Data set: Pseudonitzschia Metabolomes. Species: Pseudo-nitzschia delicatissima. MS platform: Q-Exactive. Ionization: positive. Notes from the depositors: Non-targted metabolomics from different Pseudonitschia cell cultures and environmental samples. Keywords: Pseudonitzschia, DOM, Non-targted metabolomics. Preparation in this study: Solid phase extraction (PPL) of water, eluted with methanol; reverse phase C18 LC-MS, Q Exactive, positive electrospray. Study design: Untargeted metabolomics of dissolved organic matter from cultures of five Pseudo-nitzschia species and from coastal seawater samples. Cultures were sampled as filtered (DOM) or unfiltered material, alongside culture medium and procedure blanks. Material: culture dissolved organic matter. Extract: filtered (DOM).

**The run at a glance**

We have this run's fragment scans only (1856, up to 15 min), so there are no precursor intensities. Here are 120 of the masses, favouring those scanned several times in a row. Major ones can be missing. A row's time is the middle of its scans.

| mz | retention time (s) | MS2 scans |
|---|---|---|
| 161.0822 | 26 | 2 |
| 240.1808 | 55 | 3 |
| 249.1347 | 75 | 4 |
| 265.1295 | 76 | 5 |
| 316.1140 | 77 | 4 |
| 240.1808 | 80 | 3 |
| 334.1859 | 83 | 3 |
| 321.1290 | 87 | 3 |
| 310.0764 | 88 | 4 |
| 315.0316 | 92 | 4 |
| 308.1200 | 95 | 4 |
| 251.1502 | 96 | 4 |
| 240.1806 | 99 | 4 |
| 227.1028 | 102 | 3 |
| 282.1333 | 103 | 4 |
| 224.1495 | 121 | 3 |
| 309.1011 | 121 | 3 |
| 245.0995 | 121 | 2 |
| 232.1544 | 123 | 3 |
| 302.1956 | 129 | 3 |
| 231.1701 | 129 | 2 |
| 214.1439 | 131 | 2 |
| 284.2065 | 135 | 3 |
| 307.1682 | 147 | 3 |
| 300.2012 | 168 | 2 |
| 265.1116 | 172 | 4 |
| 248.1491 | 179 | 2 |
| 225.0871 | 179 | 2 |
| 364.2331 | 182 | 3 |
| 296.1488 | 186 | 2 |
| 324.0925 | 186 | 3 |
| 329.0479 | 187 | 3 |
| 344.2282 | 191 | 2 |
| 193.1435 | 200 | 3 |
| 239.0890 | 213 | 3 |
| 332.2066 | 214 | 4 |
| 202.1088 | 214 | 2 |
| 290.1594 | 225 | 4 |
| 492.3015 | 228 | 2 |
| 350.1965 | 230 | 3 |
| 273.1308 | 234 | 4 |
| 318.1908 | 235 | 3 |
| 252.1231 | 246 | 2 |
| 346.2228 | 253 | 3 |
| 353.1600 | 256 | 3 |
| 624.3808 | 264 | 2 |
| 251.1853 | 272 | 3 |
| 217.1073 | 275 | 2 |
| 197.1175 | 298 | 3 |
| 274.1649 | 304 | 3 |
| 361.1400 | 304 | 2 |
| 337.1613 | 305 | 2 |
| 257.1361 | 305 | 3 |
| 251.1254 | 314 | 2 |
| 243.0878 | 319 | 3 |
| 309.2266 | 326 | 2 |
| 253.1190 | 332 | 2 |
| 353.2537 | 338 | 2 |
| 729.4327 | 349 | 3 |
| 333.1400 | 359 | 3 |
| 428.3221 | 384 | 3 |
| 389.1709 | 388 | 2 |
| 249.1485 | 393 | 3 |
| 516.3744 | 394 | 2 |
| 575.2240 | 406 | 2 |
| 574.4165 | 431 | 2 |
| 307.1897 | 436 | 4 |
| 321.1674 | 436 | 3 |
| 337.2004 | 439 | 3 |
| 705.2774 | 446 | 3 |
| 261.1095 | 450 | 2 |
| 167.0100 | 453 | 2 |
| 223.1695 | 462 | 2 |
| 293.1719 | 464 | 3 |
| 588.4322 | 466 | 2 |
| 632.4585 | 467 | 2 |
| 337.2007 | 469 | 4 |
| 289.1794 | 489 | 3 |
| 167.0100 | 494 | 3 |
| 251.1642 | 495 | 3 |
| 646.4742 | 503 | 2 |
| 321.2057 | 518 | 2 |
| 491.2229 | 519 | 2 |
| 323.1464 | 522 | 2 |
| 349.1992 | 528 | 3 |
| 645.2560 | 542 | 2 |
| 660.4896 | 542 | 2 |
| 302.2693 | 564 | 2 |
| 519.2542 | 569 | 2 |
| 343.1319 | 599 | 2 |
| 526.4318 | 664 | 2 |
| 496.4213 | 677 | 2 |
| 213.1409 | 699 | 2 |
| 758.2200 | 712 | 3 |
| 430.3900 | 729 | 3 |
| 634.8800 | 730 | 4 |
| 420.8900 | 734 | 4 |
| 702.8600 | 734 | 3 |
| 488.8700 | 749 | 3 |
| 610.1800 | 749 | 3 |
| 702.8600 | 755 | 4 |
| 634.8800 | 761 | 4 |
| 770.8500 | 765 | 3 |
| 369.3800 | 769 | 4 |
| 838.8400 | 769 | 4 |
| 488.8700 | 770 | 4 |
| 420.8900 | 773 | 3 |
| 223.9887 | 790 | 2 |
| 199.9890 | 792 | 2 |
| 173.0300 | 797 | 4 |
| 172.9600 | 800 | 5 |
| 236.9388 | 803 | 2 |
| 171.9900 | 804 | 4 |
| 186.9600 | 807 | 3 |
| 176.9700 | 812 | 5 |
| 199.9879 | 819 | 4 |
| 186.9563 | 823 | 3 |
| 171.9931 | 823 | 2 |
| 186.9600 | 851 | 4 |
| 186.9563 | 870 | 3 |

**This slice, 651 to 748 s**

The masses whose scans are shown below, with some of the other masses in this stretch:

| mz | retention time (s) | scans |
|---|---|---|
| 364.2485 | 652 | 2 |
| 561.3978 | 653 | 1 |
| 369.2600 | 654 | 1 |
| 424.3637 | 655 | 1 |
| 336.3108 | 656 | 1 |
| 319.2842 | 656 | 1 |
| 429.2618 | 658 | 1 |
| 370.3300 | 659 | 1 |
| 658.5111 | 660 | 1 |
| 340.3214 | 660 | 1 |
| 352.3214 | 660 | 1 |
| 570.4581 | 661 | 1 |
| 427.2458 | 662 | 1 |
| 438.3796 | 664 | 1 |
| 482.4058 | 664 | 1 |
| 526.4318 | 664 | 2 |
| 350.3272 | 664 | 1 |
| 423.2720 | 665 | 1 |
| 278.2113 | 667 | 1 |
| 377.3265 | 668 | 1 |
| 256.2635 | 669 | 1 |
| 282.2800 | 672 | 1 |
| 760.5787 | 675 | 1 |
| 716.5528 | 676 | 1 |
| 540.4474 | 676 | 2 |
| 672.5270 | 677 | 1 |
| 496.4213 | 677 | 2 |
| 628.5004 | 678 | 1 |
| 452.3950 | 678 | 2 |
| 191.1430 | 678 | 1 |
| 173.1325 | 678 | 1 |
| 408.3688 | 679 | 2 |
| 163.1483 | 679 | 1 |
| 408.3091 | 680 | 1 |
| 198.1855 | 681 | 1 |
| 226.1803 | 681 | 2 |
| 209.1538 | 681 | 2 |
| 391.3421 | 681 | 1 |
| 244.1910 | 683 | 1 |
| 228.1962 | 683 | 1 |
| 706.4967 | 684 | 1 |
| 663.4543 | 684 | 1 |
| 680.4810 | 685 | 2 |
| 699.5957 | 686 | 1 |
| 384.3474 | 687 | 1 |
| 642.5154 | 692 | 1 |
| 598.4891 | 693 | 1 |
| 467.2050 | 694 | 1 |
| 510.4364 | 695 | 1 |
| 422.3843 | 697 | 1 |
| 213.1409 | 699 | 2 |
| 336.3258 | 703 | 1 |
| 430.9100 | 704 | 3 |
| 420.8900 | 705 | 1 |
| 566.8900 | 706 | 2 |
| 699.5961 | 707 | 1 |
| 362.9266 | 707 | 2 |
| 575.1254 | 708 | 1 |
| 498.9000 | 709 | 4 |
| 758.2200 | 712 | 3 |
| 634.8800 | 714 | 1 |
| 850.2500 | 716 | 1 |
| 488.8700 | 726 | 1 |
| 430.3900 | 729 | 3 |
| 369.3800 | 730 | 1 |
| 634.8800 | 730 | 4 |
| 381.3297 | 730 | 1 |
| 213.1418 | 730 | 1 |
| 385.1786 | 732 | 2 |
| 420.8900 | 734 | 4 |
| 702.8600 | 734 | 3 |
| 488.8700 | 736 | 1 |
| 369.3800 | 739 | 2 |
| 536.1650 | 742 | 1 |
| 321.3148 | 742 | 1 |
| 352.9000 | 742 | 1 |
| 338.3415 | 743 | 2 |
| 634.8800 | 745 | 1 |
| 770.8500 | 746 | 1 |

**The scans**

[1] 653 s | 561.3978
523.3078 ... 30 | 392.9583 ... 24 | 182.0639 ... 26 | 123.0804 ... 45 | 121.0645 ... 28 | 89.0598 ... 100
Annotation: [M+Na]+ of C28H58O9; a weak lead is Octaethylene glycol monododecyl ether, CCCCCCCCCCCCOCCOCCOCCOCCOCCOCCOCCOCCO or something close to it. (p = 0.57).
Peak assignments: m/z 89.0598 C4H9O2+; m/z 121.0645 C8H9O+; m/z 123.0804 C8H11O+

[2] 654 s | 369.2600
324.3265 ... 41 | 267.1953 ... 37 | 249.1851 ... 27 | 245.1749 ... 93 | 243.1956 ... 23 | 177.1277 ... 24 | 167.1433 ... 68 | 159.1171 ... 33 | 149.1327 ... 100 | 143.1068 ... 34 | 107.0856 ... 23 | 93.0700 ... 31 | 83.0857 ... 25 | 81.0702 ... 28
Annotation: By mass alone: 167.1433 C11H19O+, 159.1171 C12H15+, 149.1327 C11H17+, 143.1068 C8H15O2+, 107.0856 C8H11+, 93.0700 C7H9+, 83.0857 C6H11+, 81.0702 C6H9+. Formula: undetermined. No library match.

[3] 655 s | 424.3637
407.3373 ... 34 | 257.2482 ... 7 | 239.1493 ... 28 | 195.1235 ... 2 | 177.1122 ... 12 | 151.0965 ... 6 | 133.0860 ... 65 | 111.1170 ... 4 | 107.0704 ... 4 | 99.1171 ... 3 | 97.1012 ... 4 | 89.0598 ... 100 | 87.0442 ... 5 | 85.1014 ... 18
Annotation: Likely Laureth-5, CCCCCCCCCCCCOCCOCCOCCOCCOCCO or a close isomer (C22H46O6, [M+NH4]+). (p = 0.82). Likely class: Organooxygen compounds.
Peak assignments: m/z 85.1014 C6H13+; m/z 87.0442 C4H7O2+; m/z 151.0965 C6H15O4+; m/z 239.1493 C10H23O6+; m/z 407.3373 C22H47O6+

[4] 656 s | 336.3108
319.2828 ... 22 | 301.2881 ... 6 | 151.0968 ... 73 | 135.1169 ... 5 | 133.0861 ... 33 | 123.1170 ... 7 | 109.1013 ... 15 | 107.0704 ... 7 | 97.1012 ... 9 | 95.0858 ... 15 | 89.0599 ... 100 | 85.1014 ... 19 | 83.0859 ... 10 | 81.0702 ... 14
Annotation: Likely Triethylene Glycol Monododecyl Ether, CCCCCCCCCCCCOCCOCCOCCO or a close isomer (C18H38O4, [M+NH4]+). (p = 0.70).
Peak assignments: m/z 81.0702 C6H9+; m/z 83.0859 C6H11+; m/z 85.1014 C6H13+; m/z 95.0858 C7H11+; m/z 97.1012 C7H13+; m/z 107.0704 C4H11O3+; m/z 109.1013 C8H13+; m/z 123.1170 C9H15+; m/z 135.1169 C10H15+; m/z 151.0968 C6H15O4+

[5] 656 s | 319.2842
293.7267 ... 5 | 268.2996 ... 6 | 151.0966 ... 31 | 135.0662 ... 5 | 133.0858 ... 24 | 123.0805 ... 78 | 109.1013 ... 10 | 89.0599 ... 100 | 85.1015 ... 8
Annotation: Appears at about the same time as scan 4, and the two masses fit one molecule, C18H38O4, as [M+NH4]+ there and [M+H]+ here. The ion is then C18H39O4+.
Peak assignments: m/z 85.1015 C6H13+; m/z 109.1013 C8H13+; m/z 123.0805 C8H11O+; m/z 135.0662 C5H11O4+; m/z 151.0966 C6H15O4+

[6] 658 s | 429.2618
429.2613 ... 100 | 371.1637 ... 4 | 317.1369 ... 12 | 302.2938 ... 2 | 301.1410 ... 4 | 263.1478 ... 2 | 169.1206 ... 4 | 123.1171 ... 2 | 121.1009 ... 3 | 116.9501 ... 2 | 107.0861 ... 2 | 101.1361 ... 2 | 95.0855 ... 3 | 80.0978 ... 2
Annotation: Tentative composition C24H38NaO5+. (p = 0.82).
Peak assignments: m/z 95.0855 C7H11+; m/z 107.0861 C8H11+; m/z 121.1009 C9H13+; m/z 123.1171 C9H15+; m/z 169.1206 C8H18NaO2+; m/z 301.1410 C16H22NaO4+; m/z 317.1369 C16H22NaO5+; m/z 429.2613 precursor

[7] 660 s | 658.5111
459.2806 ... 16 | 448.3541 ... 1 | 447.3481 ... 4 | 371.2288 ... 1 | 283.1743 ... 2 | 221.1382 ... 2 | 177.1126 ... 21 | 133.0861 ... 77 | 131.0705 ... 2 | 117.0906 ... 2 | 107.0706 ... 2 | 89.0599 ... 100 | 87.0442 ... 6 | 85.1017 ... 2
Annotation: Ion C33H72NO11+, likely [M+NH4]+ of C33H68O11; structure open. (p = 0.78).
Peak assignments: m/z 87.0442 C4H7O2+; m/z 89.0599 C4H9O2+; m/z 133.0861 C6H13O3+; m/z 177.1126 C8H17O4+; m/z 459.2806 C20H43O11+
Possible structures for C33H68O11 [M+NH4]+ (probability): C13-Alcohol-10-ethoxylate, CCCCCCCCCCCCCOCCOCCOCCOCCOCCOCCOCCOCCOCCOCCO, p=23%; CCCCCCCCCCCC(C)OCCOCCOCCOCCOCCOCCOCCOCCOCCOCCO, p=20%; CC(C)CCCCCCCCCCOCCOCCOCCOCCOCCOCCOCCOCCOCCOCCO, p=5%; other, p=52%

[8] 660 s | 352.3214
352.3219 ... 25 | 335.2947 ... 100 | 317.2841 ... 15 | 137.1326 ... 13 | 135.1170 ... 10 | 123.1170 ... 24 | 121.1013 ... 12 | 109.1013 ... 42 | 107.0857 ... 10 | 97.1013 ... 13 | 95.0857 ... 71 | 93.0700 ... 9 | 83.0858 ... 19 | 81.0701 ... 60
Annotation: Tentatively the lipid FA 22:3 (C22H38O2, [M+NH4]+). (p = 0.55).
Peak assignments: m/z 81.0701 C6H9+; m/z 83.0858 C6H11+; m/z 93.0700 C7H9+; m/z 95.0857 C7H11+; m/z 97.1013 C7H13+; m/z 107.0857 C8H11+; m/z 109.1013 C8H13+; m/z 121.1013 C9H13+; m/z 123.1170 C9H15+; m/z 135.1170 C10H15+; m/z 137.1326 C10H17+; m/z 317.2841 C22H37O+; m/z 335.2947 C22H39O2+; m/z 352.3219 precursor

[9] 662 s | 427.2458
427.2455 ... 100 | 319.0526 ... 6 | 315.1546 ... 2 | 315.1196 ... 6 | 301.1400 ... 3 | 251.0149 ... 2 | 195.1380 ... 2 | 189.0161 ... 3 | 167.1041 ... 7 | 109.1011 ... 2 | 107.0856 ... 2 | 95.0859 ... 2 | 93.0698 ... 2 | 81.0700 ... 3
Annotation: Tentative composition C24H36NaO5+. (p = 0.84).
Peak assignments: m/z 81.0700 C6H9+; m/z 93.0698 C7H9+; m/z 95.0859 C7H11+; m/z 107.0856 C8H11+; m/z 109.1011 C8H13+; m/z 167.1041 C8H16NaO2+; m/z 189.0161 C8H6NaO4+; m/z 195.1380 C12H19O2+; m/z 301.1400 C16H22NaO4+; m/z 315.1196 C16H20NaO5+; m/z 427.2455 precursor

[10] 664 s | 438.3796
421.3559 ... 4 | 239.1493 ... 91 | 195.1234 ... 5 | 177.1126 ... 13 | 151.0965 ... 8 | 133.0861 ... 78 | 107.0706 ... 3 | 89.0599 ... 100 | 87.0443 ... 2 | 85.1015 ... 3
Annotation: Ion C23H52NO6+, likely [M+NH4]+ of C23H48O6; structure open. (p = 0.89). Likely class: Organooxygen compounds.
Peak assignments: m/z 151.0965 C6H15O4+; m/z 195.1234 C8H19O5+; m/z 239.1493 C10H23O6+
Possible structures for C23H48O6 [M+NH4]+ (probability): 2-[2-[2-[2-(2-tridecoxyethoxy)ethoxy]ethoxy]ethoxy]ethanol, CCCCCCCCCCCCCOCCOCCOCCOCCOCCO, p=20%; CCCCCCCCCCCC(C)OCCOCCOCCOCCOCCO (in silico), p=11%; other, p=69%

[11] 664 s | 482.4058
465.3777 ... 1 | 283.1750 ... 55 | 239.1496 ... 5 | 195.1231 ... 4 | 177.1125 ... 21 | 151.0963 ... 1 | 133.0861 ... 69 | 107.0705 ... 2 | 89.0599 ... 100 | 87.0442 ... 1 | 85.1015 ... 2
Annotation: Ion C25H56NO7+, likely [M+NH4]+ of C25H52O7; structure open. (p = 0.89). Likely class: Organooxygen compounds.
Peak assignments: m/z 195.1231 C8H19O5+; m/z 239.1496 C10H23O6+; m/z 283.1750 C12H27O7+
Possible structures for C25H52O7 [M+NH4]+ (probability): CCCCCCCCCCCCCOCCOCCOCCOCCOCCOCCO, p=27%; CCCCCCCCCCCC(C)OCCOCCOCCOCCOCCOCCO (in silico), p=8%; other, p=65%

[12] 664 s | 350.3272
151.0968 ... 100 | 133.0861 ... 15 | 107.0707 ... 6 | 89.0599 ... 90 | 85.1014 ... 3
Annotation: [M+NH4]+ of C19H40O4; a weak lead is 2-[2-(2-tridecoxyethoxy)ethoxy]ethanol, CCCCCCCCCCCCCOCCOCCOCCO or something close to it. (p = 0.50). Likely class: Organooxygen compounds.
Peak assignments: m/z 107.0707 C4H11O3+; m/z 151.0968 C6H15O4+

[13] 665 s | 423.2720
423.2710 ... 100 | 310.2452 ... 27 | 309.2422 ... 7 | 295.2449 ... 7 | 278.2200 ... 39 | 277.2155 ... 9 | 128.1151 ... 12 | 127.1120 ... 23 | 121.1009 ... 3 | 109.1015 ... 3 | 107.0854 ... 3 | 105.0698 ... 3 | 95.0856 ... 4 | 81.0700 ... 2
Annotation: Tentative composition C22H40NaO6+.

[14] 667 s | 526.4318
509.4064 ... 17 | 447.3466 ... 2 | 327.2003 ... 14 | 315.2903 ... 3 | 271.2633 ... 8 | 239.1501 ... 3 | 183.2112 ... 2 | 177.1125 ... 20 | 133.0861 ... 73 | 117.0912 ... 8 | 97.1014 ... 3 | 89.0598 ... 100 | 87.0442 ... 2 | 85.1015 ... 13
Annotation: Ion C27H60NO8+, likely [M+NH4]+ of C27H56O8; structure open. (p = 0.96).
Peak assignments: m/z 85.1015 C6H13+; m/z 117.0912 C6H13O2+; m/z 271.2633 C17H35O2+; m/z 327.2003 C14H31O8+; m/z 509.4064 C27H57O8+
Possible structures for C27H56O8 [M+NH4]+ (probability): CCCCCCCCCCCCCOCCOCCOCCOCCOCCOCCOCCO, p=19%; CCCCCCCCCCCC(C)OCCOCCOCCOCCOCCOCCOCCO (in silico), p=10%; other, p=71%

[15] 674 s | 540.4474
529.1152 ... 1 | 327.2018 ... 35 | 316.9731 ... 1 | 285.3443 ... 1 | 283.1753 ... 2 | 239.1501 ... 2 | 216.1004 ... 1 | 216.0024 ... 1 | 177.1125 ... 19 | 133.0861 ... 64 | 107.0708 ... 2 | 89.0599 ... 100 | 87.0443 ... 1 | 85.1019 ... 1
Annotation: [M+NH4]+ of C28H58O8; a weak lead is CCCCCCCCCCCCCCOCCOCCOCCOCCOCCOCCOCCO or something close to it. (p = 0.61). Likely class: Organooxygen compounds.
Peak assignments: m/z 327.2018 C14H31O8+

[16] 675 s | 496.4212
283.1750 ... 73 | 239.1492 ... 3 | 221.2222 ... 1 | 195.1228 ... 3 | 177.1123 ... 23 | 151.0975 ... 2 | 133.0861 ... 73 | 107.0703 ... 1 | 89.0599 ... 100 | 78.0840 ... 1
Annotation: Ion C26H58NO7+, likely [M+NH4]+ of C26H54O7; structure open. (p = 0.92).
Peak assignments: m/z 283.1750 C12H27O7+

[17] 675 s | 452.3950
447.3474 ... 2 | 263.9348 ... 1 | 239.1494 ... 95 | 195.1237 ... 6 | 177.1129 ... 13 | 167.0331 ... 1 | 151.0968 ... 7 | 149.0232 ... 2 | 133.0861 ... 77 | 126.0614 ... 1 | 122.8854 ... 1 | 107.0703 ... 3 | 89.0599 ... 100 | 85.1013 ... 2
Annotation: Likely CCCCCCCCCCCCCCOCCOCCOCCOCCOCCO or a close isomer (C24H50O6, [M+NH4]+). (p = 0.75).
Peak assignments: m/z 151.0968 C6H15O4+; m/z 195.1237 C8H19O5+; m/z 239.1494 C10H23O6+

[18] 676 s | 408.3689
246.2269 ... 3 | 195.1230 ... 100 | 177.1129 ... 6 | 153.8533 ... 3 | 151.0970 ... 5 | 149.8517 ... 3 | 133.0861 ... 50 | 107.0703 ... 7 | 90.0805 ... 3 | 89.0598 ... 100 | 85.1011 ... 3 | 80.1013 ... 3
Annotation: [M+NH4]+ of C22H46O5; a weak lead is 2-[2-[2-(2-tetradecoxyethoxy)ethoxy]ethoxy]ethanol, CCCCCCCCCCCCCCOCCOCCOCCOCCO or something close to it. (p = 0.64).
Peak assignments: m/z 107.0703 C4H11O3+; m/z 151.0970 C6H15O4+; m/z 195.1230 C8H19O5+

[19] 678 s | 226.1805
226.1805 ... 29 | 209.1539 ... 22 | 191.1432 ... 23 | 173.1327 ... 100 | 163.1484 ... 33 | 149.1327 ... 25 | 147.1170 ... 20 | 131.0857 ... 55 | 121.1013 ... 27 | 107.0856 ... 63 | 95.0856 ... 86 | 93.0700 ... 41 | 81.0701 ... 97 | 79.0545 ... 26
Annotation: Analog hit: Brassylic acid | O=C(O)CCCCCCCCCCCC(=O)O | [M+H-H2O]+ | delta -0.9840 | +HN -O. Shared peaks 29, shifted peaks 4. Ion formula C13H24NO2+. Reads as O replaced by NH (such as acid to amide). The formula is firmer than the structure.
Peak assignments: m/z 79.0545 C6H7+; m/z 81.0701 C6H9+; m/z 93.0700 C7H9+; m/z 95.0856 C7H11+; m/z 107.0856 C8H11+; m/z 121.1013 C9H13+; m/z 131.0857 C10H11+; m/z 147.1170 C11H15+; m/z 149.1327 C11H17+; m/z 163.1484 C12H19+; m/z 173.1327 C13H17+; m/z 191.1432 C13H19O+; m/z 209.1539 C13H21O2+; m/z 226.1805 precursor

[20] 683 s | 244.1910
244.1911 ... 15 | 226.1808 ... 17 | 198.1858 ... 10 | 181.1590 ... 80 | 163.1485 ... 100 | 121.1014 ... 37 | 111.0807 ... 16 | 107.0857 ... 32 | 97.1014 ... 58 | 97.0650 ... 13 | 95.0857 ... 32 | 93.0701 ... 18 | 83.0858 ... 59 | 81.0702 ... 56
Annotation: Composition C13H26NO3+; not identified further. (p = 1.00).
Peak assignments: m/z 81.0702 C6H9+; m/z 83.0858 C6H11+; m/z 93.0701 C7H9+; m/z 95.0857 C7H11+; m/z 97.0650 C6H9O+; m/z 97.1014 C7H13+; m/z 107.0857 C8H11+; m/z 111.0807 C7H11O+; m/z 121.1014 C9H13+; m/z 163.1485 C12H19+; m/z 181.1590 C12H21O+; m/z 198.1858 C12H24NO+; m/z 226.1808 C13H24NO2+; m/z 244.1911 precursor

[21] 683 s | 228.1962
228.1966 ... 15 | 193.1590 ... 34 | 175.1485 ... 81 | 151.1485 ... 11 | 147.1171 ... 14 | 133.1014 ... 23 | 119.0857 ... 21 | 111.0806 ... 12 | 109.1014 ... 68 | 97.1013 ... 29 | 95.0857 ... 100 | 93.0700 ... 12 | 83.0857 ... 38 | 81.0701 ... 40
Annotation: Composition C13H26NO2+; not identified further. (p = 1.00).
Peak assignments: m/z 81.0701 C6H9+; m/z 83.0857 C6H11+; m/z 93.0700 C7H9+; m/z 95.0857 C7H11+; m/z 97.1013 C7H13+; m/z 109.1014 C8H13+; m/z 111.0806 C7H11O+; m/z 119.0857 C9H11+; m/z 133.1014 C10H13+; m/z 147.1171 C11H15+; m/z 151.1485 C11H19+; m/z 175.1485 C13H19+; m/z 193.1590 C13H21O+; m/z 228.1966 precursor

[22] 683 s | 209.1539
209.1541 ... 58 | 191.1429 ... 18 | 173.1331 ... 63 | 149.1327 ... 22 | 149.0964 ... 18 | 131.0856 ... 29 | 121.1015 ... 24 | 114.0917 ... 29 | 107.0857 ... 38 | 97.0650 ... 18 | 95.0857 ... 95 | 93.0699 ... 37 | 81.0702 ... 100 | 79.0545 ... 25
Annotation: Composition C13H21O2+; not identified further. (p = 1.00).
Peak assignments: m/z 79.0545 C6H7+; m/z 81.0702 C6H9+; m/z 93.0699 C7H9+; m/z 95.0857 C7H11+; m/z 97.0650 C6H9O+; m/z 107.0857 C8H11+; m/z 121.1015 C9H13+; m/z 131.0856 C10H11+; m/z 149.0964 C10H13O+; m/z 149.1327 C11H17+; m/z 173.1331 C13H17+; m/z 191.1429 C13H19O+; m/z 209.1541 precursor

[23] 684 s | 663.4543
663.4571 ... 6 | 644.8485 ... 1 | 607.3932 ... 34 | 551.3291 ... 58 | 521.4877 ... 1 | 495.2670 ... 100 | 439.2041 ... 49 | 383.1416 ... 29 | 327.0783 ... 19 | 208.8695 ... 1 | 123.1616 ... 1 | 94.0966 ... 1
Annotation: Putatively Tris(2,4-di-tert-butylphenyl)phosphate (C42H63O4P, [M+H]+): CC(C)(C)c1ccc(OP(=O)(Oc2ccc(C(C)(C)C)cc2C(C)(C)C)Oc2ccc(C(C)(C)C)cc2C(C)(C)C)c(C(C)(C)C)c1.
Peak assignments: m/z 383.1416 C22H24O4P+; m/z 439.2041 C26H32O4P+; m/z 495.2670 C30H40O4P+; m/z 551.3291 C34H48O4P+; m/z 607.3932 C38H56O4P+; m/z 663.4571 precursor

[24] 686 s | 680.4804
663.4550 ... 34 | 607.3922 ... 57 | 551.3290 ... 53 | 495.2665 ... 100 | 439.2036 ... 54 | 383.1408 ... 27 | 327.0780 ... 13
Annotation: Elutes with scan 23, and the two masses fit one molecule, C42H63O4P, as [M+H]+ there and [M+NH4]+ here. [M+NH4]+ of C42H63O4P, probably Tris(2,4-di-tert-butylphenyl)phosphate, CC(C)(C)c1ccc(OP(=O)(Oc2ccc(C(C)(C)C)cc2C(C)(C)C)Oc2ccc(C(C)(C)C)cc2C(C)(C)C)c(C(C)(C)C)c1. (p = 0.84).
Peak assignments: m/z 327.0780 C18H16O4P+; m/z 383.1408 C22H24O4P+; m/z 439.2036 C26H32O4P+; m/z 495.2665 C30H40O4P+; m/z 551.3290 C34H48O4P+; m/z 607.3922 C38H56O4P+; m/z 663.4550 C42H64O4P+
Possible structures for C42H63O4P [M+NH4]+ (probability): Tris(2,4-di-tert-butylphenyl)phosphate, CC(C)(C)c1ccc(OP(=O)(Oc2ccc(C(C)(C)C)cc2C(C)(C)C)Oc2ccc(C(C)(C)C)cc2C(C)(C)C)c(C(C)(C)C)c1, p=84%; other, p=16%

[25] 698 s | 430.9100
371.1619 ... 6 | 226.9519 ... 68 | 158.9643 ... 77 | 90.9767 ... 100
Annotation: Likely salt cluster ion. (p = 0.80)

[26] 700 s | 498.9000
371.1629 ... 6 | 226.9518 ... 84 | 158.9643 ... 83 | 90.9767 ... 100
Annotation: Likely salt cluster ion. (p = 0.96)

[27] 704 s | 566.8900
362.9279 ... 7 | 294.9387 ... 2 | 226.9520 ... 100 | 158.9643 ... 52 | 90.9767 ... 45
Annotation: Likely salt cluster ion. (p = 0.80)

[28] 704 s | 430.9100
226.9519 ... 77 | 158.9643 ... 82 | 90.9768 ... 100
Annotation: Likely salt cluster ion. (p = 0.80)

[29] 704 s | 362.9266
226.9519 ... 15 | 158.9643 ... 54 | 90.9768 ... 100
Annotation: Likely salt cluster ion. (p = 0.94)

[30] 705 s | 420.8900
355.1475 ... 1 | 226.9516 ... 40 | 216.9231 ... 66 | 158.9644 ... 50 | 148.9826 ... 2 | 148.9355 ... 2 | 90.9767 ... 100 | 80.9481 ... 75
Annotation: Likely inorganic or metal-containing ion. (p = 0.80)

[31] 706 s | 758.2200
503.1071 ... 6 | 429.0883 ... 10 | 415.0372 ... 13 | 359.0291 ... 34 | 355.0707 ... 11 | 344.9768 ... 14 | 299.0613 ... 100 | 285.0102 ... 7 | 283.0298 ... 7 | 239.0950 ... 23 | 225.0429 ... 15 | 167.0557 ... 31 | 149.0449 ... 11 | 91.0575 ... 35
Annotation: Likely siloxane background ion. (p = 0.95)

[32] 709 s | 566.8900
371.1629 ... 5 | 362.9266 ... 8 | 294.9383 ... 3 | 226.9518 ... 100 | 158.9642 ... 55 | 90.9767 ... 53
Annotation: Likely salt cluster ion. (p = 0.80)

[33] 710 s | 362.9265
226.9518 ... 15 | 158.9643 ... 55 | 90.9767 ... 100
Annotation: Likely salt cluster ion. (p = 0.94)

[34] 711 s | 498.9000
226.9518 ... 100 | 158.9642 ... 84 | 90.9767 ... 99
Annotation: Likely salt cluster ion. (p = 0.96)

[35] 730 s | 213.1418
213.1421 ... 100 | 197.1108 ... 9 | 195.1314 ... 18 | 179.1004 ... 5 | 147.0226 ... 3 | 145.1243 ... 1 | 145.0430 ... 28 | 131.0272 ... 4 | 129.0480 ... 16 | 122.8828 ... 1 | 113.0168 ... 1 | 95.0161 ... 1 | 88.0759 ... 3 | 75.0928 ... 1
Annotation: Mass differences fit H2O to 195.1314. Formula: undetermined. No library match.

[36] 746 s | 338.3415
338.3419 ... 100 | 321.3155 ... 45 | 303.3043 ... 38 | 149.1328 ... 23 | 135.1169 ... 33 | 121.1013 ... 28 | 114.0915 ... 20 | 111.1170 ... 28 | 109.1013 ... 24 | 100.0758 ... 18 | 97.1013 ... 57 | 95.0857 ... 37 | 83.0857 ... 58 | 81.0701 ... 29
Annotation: Ion C22H44NO+, likely [M+H]+ of C22H43NO; structure open. (p = 0.96).
Peak assignments: m/z 81.0701 C6H9+; m/z 83.0857 C6H11+; m/z 95.0857 C7H11+; m/z 97.1013 C7H13+; m/z 100.0758 C5H10NO+; m/z 109.1013 C8H13+; m/z 111.1170 C8H15+; m/z 114.0915 C6H12NO+; m/z 121.1013 C9H13+; m/z 135.1169 C10H15+; m/z 149.1328 C11H17+; m/z 303.3043 C22H39+; m/z 321.3155 C22H41O+; m/z 338.3419 precursor

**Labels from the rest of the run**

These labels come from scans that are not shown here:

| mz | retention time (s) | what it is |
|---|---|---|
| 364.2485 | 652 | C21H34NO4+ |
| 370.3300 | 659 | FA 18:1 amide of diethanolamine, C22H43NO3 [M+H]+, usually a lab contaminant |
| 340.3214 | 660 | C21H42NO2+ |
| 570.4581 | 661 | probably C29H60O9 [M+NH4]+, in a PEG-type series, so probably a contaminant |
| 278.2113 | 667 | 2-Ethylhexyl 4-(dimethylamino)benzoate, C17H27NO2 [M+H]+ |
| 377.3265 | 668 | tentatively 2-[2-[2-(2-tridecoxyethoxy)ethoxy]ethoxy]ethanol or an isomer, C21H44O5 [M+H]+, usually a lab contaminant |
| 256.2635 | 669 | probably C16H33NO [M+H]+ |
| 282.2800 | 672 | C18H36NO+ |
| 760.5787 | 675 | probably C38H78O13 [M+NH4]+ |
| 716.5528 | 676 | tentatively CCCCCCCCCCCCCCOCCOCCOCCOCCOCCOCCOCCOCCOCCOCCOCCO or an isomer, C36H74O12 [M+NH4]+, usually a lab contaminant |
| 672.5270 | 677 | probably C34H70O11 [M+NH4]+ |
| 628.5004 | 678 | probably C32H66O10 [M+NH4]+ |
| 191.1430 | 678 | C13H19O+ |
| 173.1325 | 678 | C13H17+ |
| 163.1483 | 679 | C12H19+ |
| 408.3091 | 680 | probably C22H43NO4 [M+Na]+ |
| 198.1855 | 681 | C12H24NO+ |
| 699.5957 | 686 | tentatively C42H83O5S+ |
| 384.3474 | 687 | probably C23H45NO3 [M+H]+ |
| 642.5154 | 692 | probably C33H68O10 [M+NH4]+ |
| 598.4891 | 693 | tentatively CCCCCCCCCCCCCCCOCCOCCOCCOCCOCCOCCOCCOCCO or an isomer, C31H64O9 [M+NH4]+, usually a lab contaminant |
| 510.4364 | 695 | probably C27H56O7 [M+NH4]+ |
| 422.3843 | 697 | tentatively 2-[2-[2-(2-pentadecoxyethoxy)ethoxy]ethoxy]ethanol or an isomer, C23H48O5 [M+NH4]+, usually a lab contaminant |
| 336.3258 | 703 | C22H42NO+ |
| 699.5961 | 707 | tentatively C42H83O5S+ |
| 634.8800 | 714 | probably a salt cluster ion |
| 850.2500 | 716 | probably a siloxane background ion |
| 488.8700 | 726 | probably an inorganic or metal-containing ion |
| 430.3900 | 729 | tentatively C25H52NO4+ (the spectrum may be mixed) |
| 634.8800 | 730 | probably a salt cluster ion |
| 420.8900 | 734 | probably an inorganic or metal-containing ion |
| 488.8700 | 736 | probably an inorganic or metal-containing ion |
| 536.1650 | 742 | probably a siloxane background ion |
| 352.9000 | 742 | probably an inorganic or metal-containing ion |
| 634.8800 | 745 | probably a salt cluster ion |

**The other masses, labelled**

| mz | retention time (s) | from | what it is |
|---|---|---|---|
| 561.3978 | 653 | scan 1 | tentatively Octaethylene glycol monododecyl ether or an isomer, C28H58O9 [M+Na]+, usually a lab contaminant |
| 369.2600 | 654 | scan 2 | unlabelled |
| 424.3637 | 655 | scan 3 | likely Laureth-5 or an isomer, C22H46O6 [M+NH4]+, usually a lab contaminant |
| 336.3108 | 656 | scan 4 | likely Triethylene Glycol Monododecyl Ether or an isomer, C18H38O4 [M+NH4]+, usually a lab contaminant |
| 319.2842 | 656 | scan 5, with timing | probably [M+H]+ of the molecule that gives 336.3108 (likely Triethylene Glycol Monododecyl Ether or an isomer), usually a lab contaminant |
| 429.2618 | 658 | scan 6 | tentatively C24H38NaO5+ |
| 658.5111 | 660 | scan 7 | probably C33H68O11 [M+NH4]+ |
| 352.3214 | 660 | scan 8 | tentatively FA 22:3, C22H38O2 [M+NH4]+ |
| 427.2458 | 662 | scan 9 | tentatively C24H36NaO5+ |
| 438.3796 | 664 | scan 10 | probably C23H48O6 [M+NH4]+, in a PEG-type series, so probably a contaminant |
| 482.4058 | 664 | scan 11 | probably C25H52O7 [M+NH4]+, in a PEG-type series, so probably a contaminant |
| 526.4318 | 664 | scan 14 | probably C27H56O8 [M+NH4]+, in a PEG-type series, so probably a contaminant |
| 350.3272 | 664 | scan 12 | tentatively 2-[2-(2-tridecoxyethoxy)ethoxy]ethanol or an isomer, C19H40O4 [M+NH4]+, usually a lab contaminant |
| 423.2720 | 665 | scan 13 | tentatively C22H40NaO6+ |
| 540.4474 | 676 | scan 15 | tentatively CCCCCCCCCCCCCCOCCOCCOCCOCCOCCOCCOCCO or an isomer, C28H58O8 [M+NH4]+, usually a lab contaminant |
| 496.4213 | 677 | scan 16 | probably C26H54O7 [M+NH4]+, in a PEG-type series, so probably a contaminant |
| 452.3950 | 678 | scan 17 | likely CCCCCCCCCCCCCCOCCOCCOCCOCCOCCO or an isomer, C24H50O6 [M+NH4]+, usually a lab contaminant |
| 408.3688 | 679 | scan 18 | tentatively 2-[2-[2-(2-tetradecoxyethoxy)ethoxy]ethoxy]ethanol or an isomer, C22H46O5 [M+NH4]+, usually a lab contaminant |
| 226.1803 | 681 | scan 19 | C13H24NO2+ |
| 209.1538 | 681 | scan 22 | C13H21O2+ |
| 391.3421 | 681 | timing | probably [M+H]+ of the molecule that gives 408.3688 (C22H46O5), usually a lab contaminant |
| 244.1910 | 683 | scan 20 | C13H26NO3+ |
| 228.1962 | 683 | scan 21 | C13H26NO2+ |
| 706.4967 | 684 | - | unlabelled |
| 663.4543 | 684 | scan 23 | putatively Tris(2,4-di-tert-butylphenyl)phosphate, C42H63O4P [M+H]+, usually a lab contaminant |
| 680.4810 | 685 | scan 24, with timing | probably [M+NH4]+ of the molecule that gives 663.4543 (putatively Tris(2,4-di-tert-butylphenyl)phosphate), usually a lab contaminant |
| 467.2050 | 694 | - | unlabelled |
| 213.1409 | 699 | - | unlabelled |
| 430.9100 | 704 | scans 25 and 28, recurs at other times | probably a salt cluster ion (perhaps background, or a peak's tail) |
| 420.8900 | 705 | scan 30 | probably an inorganic or metal-containing ion |
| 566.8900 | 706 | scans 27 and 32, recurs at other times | probably a salt cluster ion (perhaps background, or a peak's tail) |
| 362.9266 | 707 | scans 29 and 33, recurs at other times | probably a salt cluster ion (perhaps background, or a peak's tail) |
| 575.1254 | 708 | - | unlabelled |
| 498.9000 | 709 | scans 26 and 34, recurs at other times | probably a salt cluster ion (perhaps background, or a peak's tail) |
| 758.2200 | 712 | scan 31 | probably a siloxane background ion |
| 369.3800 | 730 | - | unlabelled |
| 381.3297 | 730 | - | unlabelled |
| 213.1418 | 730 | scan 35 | unlabelled |
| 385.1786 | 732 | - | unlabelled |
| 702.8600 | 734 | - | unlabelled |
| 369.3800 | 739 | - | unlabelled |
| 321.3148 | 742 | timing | probably [M+H-NH3]+ of the molecule that gives 338.3415 (C22H43NO) |
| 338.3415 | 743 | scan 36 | probably C22H43NO [M+H]+ |
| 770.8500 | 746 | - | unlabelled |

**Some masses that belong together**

- At 656 s, 2 masses probably come from one molecule, likely Triethylene Glycol Monododecyl Ether or an isomer (C18H38O4), usually a lab contaminant: 336.3108 [M+NH4]+ and 319.2842 [M+H]+.
- At 679 s, 2 masses probably come from one molecule, tentatively 2-[2-[2-(2-tetradecoxyethoxy)ethoxy]ethoxy]ethanol or an isomer (C22H46O5), usually a lab contaminant: 408.3688 [M+NH4]+ and 391.3421 [M+H]+.
- At 684 s, 2 masses probably come from one molecule, putatively Tris(2,4-di-tert-butylphenyl)phosphate (C42H63O4P), usually a lab contaminant: 663.4543 [M+H]+ and 680.4810 [M+NH4]+.
- At 743 s, 2 masses probably come from one molecule, C22H43NO: 338.3415 [M+H]+ and 321.3148 [M+H-NH3]+.